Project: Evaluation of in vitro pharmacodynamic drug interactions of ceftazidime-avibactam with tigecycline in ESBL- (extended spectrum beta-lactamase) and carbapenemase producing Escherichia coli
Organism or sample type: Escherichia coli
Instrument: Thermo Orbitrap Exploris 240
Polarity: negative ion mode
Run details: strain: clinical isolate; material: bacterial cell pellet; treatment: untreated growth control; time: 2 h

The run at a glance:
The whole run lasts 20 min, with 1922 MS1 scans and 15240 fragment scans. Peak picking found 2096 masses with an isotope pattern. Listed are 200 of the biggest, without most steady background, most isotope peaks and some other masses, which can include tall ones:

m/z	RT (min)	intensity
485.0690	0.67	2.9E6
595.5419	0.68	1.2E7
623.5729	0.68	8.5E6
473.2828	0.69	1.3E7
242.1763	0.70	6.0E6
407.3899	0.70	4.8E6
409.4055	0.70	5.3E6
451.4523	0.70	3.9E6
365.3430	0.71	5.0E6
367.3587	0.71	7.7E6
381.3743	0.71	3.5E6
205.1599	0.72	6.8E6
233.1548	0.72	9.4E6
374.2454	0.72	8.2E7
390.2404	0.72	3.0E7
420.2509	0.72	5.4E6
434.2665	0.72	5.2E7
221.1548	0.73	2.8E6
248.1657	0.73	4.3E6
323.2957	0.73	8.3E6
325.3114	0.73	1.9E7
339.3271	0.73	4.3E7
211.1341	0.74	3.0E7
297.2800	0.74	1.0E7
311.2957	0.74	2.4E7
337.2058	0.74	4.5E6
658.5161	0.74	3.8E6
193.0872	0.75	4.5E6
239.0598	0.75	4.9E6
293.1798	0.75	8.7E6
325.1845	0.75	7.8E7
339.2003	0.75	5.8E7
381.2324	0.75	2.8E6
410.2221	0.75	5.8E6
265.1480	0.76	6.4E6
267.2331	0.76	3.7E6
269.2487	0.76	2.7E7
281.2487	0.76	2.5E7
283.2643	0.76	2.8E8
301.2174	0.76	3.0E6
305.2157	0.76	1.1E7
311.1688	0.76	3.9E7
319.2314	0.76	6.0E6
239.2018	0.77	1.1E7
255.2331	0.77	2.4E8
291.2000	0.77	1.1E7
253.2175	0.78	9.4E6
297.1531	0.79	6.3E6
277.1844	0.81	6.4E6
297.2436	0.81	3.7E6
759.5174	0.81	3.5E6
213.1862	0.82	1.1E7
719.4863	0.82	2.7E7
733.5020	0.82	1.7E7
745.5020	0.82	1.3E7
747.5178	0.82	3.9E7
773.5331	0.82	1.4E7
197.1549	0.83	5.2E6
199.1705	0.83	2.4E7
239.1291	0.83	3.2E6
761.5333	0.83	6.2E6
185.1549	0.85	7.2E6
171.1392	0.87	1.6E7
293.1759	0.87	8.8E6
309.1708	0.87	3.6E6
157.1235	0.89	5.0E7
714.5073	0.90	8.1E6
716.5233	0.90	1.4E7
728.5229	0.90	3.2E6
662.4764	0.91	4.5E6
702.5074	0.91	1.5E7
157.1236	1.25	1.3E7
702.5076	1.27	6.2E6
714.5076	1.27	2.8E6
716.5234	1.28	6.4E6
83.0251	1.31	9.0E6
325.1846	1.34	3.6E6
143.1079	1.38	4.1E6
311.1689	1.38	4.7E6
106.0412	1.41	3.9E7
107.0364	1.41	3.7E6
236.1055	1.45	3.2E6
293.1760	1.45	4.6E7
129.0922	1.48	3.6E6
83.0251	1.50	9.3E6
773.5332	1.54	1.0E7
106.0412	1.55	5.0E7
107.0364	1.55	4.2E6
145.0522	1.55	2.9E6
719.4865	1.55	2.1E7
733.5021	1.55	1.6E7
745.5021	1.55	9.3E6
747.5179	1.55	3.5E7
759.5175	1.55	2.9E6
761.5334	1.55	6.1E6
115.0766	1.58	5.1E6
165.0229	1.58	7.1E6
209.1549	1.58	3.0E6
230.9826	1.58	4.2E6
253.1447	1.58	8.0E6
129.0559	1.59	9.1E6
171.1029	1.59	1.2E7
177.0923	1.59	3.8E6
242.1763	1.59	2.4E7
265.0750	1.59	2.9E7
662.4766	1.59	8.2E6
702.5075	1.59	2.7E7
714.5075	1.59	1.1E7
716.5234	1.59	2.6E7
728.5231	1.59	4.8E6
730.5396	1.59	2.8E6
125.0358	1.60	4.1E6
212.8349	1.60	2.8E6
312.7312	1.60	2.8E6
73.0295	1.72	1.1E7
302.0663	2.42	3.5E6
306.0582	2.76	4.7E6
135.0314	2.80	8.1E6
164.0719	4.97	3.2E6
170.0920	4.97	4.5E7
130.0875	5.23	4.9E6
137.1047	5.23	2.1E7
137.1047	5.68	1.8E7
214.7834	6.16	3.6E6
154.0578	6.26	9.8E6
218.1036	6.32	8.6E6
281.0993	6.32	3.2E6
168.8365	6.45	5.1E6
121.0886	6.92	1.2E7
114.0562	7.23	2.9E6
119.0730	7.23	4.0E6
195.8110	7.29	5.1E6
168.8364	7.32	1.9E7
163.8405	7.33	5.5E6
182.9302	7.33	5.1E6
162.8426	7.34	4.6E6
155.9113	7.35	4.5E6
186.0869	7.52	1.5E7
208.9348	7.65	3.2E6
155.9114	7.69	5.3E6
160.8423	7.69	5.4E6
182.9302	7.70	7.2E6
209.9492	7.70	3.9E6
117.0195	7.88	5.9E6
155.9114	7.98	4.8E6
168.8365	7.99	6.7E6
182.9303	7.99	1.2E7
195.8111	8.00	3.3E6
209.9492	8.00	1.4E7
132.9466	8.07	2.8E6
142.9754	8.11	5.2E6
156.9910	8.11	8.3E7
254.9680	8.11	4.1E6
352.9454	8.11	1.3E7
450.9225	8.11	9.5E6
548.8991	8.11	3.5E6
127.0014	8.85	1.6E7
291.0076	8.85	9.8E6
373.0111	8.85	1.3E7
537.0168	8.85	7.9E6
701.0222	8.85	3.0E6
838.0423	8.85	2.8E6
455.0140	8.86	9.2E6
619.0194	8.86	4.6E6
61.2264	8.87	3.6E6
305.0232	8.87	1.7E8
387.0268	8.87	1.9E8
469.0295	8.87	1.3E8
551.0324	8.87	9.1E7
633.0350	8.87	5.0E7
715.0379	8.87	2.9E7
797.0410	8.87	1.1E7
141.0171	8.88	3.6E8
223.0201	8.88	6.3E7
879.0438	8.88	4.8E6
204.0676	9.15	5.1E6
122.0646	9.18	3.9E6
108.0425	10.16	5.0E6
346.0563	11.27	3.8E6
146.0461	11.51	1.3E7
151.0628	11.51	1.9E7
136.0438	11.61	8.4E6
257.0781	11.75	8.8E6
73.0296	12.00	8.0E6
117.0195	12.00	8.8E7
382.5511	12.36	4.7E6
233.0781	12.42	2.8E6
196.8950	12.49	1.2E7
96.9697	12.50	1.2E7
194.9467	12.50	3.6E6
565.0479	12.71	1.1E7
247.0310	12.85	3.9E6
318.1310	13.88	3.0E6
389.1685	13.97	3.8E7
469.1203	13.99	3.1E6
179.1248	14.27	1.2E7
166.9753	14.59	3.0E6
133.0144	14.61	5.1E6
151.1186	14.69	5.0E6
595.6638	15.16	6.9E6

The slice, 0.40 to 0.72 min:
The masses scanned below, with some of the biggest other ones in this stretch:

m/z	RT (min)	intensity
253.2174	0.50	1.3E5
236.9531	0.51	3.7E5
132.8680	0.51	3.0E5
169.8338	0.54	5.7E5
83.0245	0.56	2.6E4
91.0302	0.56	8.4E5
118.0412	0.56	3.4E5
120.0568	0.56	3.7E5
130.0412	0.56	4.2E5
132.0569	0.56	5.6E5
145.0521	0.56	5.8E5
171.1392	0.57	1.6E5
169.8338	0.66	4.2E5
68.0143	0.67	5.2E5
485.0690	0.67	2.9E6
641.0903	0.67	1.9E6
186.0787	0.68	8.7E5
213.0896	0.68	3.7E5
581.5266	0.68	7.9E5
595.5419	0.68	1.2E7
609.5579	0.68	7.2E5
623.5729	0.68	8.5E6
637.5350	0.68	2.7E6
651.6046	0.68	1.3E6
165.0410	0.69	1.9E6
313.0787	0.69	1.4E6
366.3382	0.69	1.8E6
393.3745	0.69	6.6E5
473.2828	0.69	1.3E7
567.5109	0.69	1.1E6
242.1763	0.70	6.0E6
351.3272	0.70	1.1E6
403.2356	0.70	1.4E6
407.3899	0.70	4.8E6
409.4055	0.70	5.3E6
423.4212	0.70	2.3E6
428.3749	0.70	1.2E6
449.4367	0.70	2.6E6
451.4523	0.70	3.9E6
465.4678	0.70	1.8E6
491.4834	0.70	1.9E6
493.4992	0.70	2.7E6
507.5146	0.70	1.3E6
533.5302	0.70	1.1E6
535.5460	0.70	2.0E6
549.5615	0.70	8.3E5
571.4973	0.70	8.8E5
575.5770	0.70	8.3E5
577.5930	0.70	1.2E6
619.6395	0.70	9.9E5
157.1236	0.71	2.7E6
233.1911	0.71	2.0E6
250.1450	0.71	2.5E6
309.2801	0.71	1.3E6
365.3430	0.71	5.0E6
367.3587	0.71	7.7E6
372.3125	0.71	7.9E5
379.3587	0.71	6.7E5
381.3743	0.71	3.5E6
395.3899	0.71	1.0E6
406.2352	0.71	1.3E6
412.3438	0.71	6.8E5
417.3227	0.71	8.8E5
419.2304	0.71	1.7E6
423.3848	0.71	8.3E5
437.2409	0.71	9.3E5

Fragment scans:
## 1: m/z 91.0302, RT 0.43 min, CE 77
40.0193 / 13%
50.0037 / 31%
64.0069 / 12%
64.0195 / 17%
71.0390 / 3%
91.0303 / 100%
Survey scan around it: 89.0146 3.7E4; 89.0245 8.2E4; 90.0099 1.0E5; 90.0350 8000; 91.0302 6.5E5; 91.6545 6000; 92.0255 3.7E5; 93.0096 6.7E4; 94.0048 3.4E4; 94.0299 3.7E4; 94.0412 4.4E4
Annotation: Ion formula C5H3N2-; adduct and structure open.
Peaks:
- 91.0303 precursor
- 64.0195 C4H2N- loss of HCN
- 64.0069 C3N2-•
- 50.0037 C3N- loss of C2H3N

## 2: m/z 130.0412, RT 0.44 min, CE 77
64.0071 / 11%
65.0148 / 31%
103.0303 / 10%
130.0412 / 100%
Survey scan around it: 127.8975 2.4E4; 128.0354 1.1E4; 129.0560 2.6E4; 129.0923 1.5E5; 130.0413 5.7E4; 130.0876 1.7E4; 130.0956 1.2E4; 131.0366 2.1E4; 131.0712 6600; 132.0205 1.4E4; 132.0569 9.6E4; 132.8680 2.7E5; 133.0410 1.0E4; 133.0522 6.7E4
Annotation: C7H4N3-; most likely C7H5N3 as [M-H]-. No structure assigned.
Candidates for C7H5N3 [M-H]-, with the chance of each:
- 2-(1,3-dihydropyrrol-2-ylidene)propanedinitrile, N#CC(C#N)=C1CC=CN1 (0.21)
- N#CC(C#N)n1cccc1 (in silico) (0.04)
- something else (0.75)
Peaks:
- 130.0412 precursor
- 65.0148 C3HN2- loss of C4H3N
- 64.0071 C3N2-•

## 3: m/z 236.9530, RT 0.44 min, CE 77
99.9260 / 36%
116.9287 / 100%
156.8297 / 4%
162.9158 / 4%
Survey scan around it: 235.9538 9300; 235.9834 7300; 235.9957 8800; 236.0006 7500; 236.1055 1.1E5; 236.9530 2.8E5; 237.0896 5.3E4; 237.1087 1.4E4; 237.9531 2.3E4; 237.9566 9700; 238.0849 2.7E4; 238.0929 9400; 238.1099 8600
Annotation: Likely metal adduct ion.

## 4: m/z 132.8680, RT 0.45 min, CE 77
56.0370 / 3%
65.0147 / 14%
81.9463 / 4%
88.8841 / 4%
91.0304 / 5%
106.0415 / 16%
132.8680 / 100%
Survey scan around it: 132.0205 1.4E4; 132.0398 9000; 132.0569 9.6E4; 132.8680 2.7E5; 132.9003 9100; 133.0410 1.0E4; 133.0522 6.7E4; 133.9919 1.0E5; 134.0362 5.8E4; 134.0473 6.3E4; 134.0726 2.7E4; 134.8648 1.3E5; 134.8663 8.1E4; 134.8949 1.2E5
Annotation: No confident formula. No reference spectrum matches.

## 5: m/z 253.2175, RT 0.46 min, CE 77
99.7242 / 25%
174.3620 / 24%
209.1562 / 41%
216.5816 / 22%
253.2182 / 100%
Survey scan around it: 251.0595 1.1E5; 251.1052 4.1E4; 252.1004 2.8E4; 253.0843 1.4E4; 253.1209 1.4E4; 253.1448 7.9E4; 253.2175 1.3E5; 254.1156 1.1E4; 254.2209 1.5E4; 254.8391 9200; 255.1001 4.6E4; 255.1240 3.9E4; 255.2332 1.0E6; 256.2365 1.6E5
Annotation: Ion formula C16H29O2-; adduct and structure open. This scan alone may not settle the call.

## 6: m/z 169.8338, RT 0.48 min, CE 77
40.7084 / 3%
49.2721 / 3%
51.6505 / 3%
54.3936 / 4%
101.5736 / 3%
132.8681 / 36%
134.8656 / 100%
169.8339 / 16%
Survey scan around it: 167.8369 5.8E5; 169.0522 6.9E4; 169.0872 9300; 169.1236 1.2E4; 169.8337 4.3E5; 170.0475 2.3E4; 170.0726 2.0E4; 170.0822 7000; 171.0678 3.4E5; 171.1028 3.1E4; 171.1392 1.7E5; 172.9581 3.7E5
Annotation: Likely inorganic or metal-containing ion. This scan alone may not settle the call.

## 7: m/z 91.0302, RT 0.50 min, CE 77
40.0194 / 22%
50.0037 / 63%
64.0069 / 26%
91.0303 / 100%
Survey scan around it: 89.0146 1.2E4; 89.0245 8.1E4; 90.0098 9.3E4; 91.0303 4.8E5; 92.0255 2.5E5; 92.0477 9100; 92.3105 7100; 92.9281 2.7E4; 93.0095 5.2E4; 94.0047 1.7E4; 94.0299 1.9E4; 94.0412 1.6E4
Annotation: Ion formula C5H3N2-; adduct and structure open.
Peaks:
- 91.0303 precursor
- 64.0069 C3N2-•
- 50.0037 C3N- loss of C2H3N

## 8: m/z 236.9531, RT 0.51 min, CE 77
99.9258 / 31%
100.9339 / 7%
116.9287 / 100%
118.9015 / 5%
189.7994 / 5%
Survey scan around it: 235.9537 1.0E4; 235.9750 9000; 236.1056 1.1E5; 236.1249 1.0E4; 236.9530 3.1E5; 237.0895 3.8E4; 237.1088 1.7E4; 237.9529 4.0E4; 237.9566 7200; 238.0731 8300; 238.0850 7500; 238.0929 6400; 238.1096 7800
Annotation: Likely inorganic or metal-containing ion. This scan alone may not settle the call.

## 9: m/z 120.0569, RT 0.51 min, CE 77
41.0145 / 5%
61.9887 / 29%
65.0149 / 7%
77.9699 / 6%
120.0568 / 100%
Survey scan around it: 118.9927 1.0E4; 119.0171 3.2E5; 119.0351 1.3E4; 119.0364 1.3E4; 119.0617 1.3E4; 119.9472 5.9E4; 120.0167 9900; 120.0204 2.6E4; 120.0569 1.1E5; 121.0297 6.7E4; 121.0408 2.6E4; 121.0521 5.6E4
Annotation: Ion formula C6H6N3-; adduct and structure open. This scan alone may not settle the call.

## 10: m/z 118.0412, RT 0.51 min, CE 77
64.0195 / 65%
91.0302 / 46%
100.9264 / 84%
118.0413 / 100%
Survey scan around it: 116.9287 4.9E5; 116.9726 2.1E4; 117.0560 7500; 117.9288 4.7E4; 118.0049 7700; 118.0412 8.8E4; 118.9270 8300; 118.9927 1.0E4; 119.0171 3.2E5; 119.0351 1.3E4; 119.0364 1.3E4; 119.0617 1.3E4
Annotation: C6H4N3-; most likely C6H5N3 as [M-H]-. No structure assigned.
Peaks:
- 118.0413 precursor
- 91.0302 C5H3N2- loss of HCN
- 64.0195 C4H2N- loss of C2H2N2

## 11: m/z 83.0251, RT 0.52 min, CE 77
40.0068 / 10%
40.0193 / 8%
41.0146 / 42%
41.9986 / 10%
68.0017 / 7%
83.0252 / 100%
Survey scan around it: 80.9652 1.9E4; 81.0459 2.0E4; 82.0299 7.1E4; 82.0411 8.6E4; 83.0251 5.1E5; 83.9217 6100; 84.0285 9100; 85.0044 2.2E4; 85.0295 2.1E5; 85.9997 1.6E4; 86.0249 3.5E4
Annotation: Ion formula C3H3N2O-; adduct and structure open.
Peaks:
- 83.0252 precursor
- 68.0017 C2N2O-•
- 41.9986 CNO- loss of C2H3N
- 40.0193 C2H2N- loss of HNCO

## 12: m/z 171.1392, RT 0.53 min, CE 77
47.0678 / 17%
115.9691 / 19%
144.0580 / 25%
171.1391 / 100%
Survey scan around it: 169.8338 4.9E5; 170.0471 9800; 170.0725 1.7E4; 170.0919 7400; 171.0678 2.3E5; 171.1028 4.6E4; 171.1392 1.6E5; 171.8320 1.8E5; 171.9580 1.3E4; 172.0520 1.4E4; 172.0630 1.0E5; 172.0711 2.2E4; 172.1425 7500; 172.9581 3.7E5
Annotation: Ion formula C10H19O2-; adduct and structure open. The spectrum may be mixed.

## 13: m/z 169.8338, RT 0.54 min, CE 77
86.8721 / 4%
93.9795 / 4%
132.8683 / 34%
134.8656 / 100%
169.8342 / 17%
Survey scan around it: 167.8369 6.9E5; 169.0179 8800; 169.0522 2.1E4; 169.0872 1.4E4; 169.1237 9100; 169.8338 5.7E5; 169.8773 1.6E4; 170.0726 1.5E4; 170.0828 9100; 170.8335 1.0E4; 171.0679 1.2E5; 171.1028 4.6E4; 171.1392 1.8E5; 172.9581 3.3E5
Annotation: Likely inorganic or metal-containing ion.

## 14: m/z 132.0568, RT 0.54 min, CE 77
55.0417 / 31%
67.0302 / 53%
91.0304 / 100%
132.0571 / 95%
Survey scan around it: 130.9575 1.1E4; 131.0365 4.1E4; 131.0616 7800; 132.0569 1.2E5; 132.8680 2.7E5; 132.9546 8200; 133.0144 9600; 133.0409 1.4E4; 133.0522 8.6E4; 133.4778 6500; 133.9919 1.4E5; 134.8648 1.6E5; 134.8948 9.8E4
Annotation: C7H6N3-; most likely C7H7N3 as [M-H]-. No structure assigned.
Peaks:
- 132.0571 precursor
- 91.0304 C5H3N2- loss of C2H3N
- 67.0302 C3H3N2- loss of C4H3N

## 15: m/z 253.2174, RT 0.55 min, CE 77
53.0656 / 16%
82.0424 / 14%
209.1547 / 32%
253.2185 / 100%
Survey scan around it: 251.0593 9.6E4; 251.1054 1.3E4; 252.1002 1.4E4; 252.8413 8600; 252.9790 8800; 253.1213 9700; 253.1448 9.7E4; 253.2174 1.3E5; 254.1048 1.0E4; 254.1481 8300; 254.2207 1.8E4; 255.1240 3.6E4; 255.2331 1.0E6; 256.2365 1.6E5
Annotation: Tentatively the lipid FA 16:1 (C16H30O2, [M-H]-).
Peaks:
- 253.2185 precursor
- 209.1547 C13H21O2- loss of C3H8

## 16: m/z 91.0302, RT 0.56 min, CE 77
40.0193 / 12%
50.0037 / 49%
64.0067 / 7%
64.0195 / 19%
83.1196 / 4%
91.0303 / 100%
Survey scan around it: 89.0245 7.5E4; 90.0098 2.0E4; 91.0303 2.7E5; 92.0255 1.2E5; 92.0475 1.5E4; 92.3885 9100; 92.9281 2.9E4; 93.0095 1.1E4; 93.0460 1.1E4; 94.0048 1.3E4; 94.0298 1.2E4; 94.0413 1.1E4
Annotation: Ion formula C5H3N2-; adduct and structure open.
Peaks:
- 91.0303 precursor
- 64.0195 C4H2N- loss of HCN
- 64.0067 C3N2-•
- 50.0037 C3N- loss of C2H3N

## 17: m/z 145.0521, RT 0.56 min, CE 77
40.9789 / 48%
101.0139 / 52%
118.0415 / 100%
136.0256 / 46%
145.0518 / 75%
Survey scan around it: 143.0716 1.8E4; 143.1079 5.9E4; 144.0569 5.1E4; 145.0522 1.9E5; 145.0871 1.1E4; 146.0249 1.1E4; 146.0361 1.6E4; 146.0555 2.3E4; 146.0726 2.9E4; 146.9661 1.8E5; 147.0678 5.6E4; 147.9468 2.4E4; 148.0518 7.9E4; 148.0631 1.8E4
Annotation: C7H5N4-; most likely C7H6N4 as [M-H]-. No structure assigned.
Peaks:
- 145.0518 precursor
- 118.0415 C6H4N3- loss of HCN

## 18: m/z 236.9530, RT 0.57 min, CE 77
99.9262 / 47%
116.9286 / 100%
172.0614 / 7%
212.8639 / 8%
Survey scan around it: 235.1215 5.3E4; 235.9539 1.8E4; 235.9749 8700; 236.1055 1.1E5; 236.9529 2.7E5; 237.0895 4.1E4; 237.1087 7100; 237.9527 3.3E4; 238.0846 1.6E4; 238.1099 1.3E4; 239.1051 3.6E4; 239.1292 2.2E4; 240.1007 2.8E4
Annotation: Likely inorganic or metal-containing ion.

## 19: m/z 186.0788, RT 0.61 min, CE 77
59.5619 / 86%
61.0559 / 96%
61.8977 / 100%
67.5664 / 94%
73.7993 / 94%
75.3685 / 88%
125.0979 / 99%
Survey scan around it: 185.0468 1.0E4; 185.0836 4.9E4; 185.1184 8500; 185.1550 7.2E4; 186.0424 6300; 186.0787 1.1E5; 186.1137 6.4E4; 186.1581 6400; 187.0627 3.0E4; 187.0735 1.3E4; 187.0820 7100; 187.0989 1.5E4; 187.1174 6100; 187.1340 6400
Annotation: Ion formula C9H8N5-; adduct and structure open. This scan alone may not settle the call. Much of the strong signal is not assigned to this ion.

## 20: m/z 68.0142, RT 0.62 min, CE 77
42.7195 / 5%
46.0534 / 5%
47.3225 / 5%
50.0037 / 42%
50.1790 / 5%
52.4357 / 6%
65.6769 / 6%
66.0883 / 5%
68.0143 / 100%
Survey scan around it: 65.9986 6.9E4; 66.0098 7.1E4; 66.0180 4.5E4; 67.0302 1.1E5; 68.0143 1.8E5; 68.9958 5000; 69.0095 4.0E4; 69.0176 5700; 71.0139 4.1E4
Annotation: C3H2NO-; most likely C3H3NO as [M-H]-. No structure assigned.
Peaks:
- 68.0143 precursor
- 50.0037 C3N- loss of H2O

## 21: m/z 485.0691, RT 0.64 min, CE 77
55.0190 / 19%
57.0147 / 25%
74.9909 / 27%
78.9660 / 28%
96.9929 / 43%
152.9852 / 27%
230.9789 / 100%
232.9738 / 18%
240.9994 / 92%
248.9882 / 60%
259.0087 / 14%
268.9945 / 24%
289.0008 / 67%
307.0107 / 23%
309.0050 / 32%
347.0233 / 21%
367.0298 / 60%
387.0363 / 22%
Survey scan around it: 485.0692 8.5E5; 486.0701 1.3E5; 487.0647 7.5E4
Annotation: No confident formula. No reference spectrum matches.

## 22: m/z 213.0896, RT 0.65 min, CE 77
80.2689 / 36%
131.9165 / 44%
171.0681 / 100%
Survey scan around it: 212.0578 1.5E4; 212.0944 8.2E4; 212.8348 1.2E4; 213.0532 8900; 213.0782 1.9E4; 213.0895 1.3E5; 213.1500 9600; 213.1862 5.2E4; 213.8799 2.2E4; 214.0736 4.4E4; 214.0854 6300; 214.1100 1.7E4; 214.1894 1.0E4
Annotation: C10H9N6-; most likely C10H10N6 as [M-H]-. No structure assigned. This scan alone may not settle the call.
Candidates for C10H10N6 [M-H]-, with the chance of each:
- Cc1ccc2nc(N)nc-2c2[nH]c(N)nc12 (0.23)
- parazoanthoxanthin A, Cc1c2nc(N)nc-2ccc2[nH]c(N)nc12 (0.03)
- something else (0.74)
Peaks:
- 171.0681 C9H7N4- loss of CH2N2

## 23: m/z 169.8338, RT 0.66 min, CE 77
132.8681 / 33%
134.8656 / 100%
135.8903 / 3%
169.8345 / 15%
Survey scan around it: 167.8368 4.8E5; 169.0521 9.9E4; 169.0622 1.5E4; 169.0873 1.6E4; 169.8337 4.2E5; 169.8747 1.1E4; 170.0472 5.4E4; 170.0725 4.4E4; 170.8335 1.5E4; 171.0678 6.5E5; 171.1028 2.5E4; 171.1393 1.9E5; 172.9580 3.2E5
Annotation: Likely inorganic or metal-containing ion. This scan alone may not settle the call.

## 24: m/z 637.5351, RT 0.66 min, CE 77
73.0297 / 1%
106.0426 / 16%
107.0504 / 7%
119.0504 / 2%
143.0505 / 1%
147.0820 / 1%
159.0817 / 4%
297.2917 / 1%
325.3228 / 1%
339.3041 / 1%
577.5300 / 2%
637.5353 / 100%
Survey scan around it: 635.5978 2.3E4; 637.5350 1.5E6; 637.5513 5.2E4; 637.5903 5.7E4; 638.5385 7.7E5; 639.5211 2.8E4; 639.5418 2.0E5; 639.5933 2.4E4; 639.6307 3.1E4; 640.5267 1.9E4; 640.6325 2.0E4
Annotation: Likely 2-octaprenylphenol, CC(C)=CCCC(C)=CCCC(C)=CCCC(C)=CCCC(C)=CCCC(C)=CCCC(C)=CCCC(C)=CCc1ccccc1O (C46H70O, [M-H]-). Class: Prenol lipids.
Candidates for C46H70O [M-H]-, with the chance of each:
- 2-octaprenylphenol, CC(C)=CCCC(C)=CCCC(C)=CCCC(C)=CCCC(C)=CCCC(C)=CCCC(C)=CCCC(C)=CCc1ccccc1O (0.72)
- something else (0.28)
Peaks:
- 637.5353 precursor
- 159.0817 C11H11O- (piece *CC(C)=CCc1ccccc1O)
- 147.0820 C10H11O- (piece *C(C)=CCc1ccccc1O)
- 143.0505 C10H7O-
- 119.0504 C8H7O-
- 107.0504 C7H7O- (piece *Cc1ccccc1O)
- 106.0426 C7H6O-•

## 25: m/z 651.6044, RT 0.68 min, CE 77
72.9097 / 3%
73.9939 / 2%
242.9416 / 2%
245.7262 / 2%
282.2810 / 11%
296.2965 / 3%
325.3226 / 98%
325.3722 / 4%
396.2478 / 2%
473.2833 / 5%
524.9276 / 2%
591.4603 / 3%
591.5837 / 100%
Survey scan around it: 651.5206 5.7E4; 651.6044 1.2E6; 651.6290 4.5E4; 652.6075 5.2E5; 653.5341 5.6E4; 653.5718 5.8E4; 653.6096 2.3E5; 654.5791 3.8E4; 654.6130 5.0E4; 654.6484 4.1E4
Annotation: C40H79N2O4-; most likely C38H76N2O2 as [M+CH3COO]-. No structure assigned. Class: Fatty Acyls.
Candidates for C38H76N2O2 [M+CH3COO]-, with the chance of each:
- CCCCCCCCCCCCCCCCCC(=O)NCCNC(=O)CCCCCCCCCCCCCCCCC (0.46)
- CCCCCCCCCCCCCCCC(C)C(=O)NCCNC(=O)C(C)CCCCCCCCCCCCCCC (0.04)
- something else (0.50)
Peaks:
- 591.5837 C38H75N2O2- loss of C2H4O2
- 325.3226 C20H41N2O-
- 282.2810 C18H36NO-

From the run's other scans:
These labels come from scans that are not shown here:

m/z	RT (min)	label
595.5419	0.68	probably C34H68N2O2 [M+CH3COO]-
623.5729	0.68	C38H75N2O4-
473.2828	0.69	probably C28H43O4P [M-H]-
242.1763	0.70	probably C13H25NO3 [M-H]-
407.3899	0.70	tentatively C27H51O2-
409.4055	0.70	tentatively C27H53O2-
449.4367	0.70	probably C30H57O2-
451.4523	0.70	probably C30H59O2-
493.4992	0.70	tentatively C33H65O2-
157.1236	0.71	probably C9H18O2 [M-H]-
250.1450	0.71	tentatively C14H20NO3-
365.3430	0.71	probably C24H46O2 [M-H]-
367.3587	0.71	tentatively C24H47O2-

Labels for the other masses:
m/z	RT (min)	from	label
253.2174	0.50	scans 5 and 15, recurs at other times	tentatively FA 16:1, C16H30O2 [M-H]- (perhaps background, or a peak's tail)
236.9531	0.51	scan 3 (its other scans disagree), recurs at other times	probably a metal adduct ion (perhaps background, or a peak's tail)
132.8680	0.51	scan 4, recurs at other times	unknown (perhaps background, or a peak's tail)
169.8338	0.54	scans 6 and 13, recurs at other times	probably an inorganic or metal-containing ion (perhaps background, or a peak's tail)
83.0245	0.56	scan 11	C3H3N2O-
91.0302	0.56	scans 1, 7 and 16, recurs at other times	C5H3N2- (perhaps background, or a peak's tail)
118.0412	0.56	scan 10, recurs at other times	probably C6H5N3 [M-H]- (perhaps background, or a peak's tail)
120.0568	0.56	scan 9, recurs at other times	probably C6H6N3- (perhaps background, or a peak's tail)
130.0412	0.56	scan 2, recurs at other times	probably C7H5N3 [M-H]- (perhaps background, or a peak's tail)
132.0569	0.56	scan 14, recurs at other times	probably C7H7N3 [M-H]- (perhaps background, or a peak's tail)
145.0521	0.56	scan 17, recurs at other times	probably C7H6N4 [M-H]- (perhaps background, or a peak's tail)
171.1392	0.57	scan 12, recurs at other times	probably C10H19O2- (the spectrum may be mixed) (perhaps background, or a peak's tail)
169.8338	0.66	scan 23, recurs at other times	probably an inorganic or metal-containing ion (perhaps background, or a peak's tail)
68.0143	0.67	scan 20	probably C3H3NO [M-H]-
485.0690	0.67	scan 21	unknown
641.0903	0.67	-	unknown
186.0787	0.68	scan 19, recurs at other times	probably C9H8N5- (the spectrum may be mixed) (perhaps background, or a peak's tail)
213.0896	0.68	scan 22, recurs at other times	probably C10H10N6 [M-H]- (perhaps background, or a peak's tail)
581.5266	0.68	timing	probably [M+HCOO]- of the molecule that gives 595.5419 (C34H68N2O2)
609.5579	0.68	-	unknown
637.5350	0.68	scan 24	likely 2-octaprenylphenol, C46H70O [M-H]-
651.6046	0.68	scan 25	probably C38H76N2O2 [M+CH3COO]-
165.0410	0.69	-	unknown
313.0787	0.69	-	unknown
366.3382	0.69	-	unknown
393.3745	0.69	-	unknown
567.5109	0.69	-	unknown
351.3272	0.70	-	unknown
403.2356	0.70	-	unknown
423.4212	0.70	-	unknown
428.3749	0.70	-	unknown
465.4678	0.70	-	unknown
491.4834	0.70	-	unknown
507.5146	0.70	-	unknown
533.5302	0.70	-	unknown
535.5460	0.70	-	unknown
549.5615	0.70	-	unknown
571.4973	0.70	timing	probably [M+Cl]- of the molecule that gives 595.5419 (C34H68N2O2)
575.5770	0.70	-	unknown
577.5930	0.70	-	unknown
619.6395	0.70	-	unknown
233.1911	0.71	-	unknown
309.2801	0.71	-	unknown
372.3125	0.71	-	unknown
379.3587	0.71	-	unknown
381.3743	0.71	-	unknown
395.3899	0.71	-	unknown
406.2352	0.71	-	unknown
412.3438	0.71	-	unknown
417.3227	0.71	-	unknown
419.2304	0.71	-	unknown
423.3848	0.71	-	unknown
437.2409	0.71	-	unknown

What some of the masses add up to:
- At 0.68 min, 3 masses probably come from one molecule, C34H68N2O2: 595.5419 [M+CH3COO]-, 581.5266 [M+HCOO]- and 571.4973 [M+Cl]-.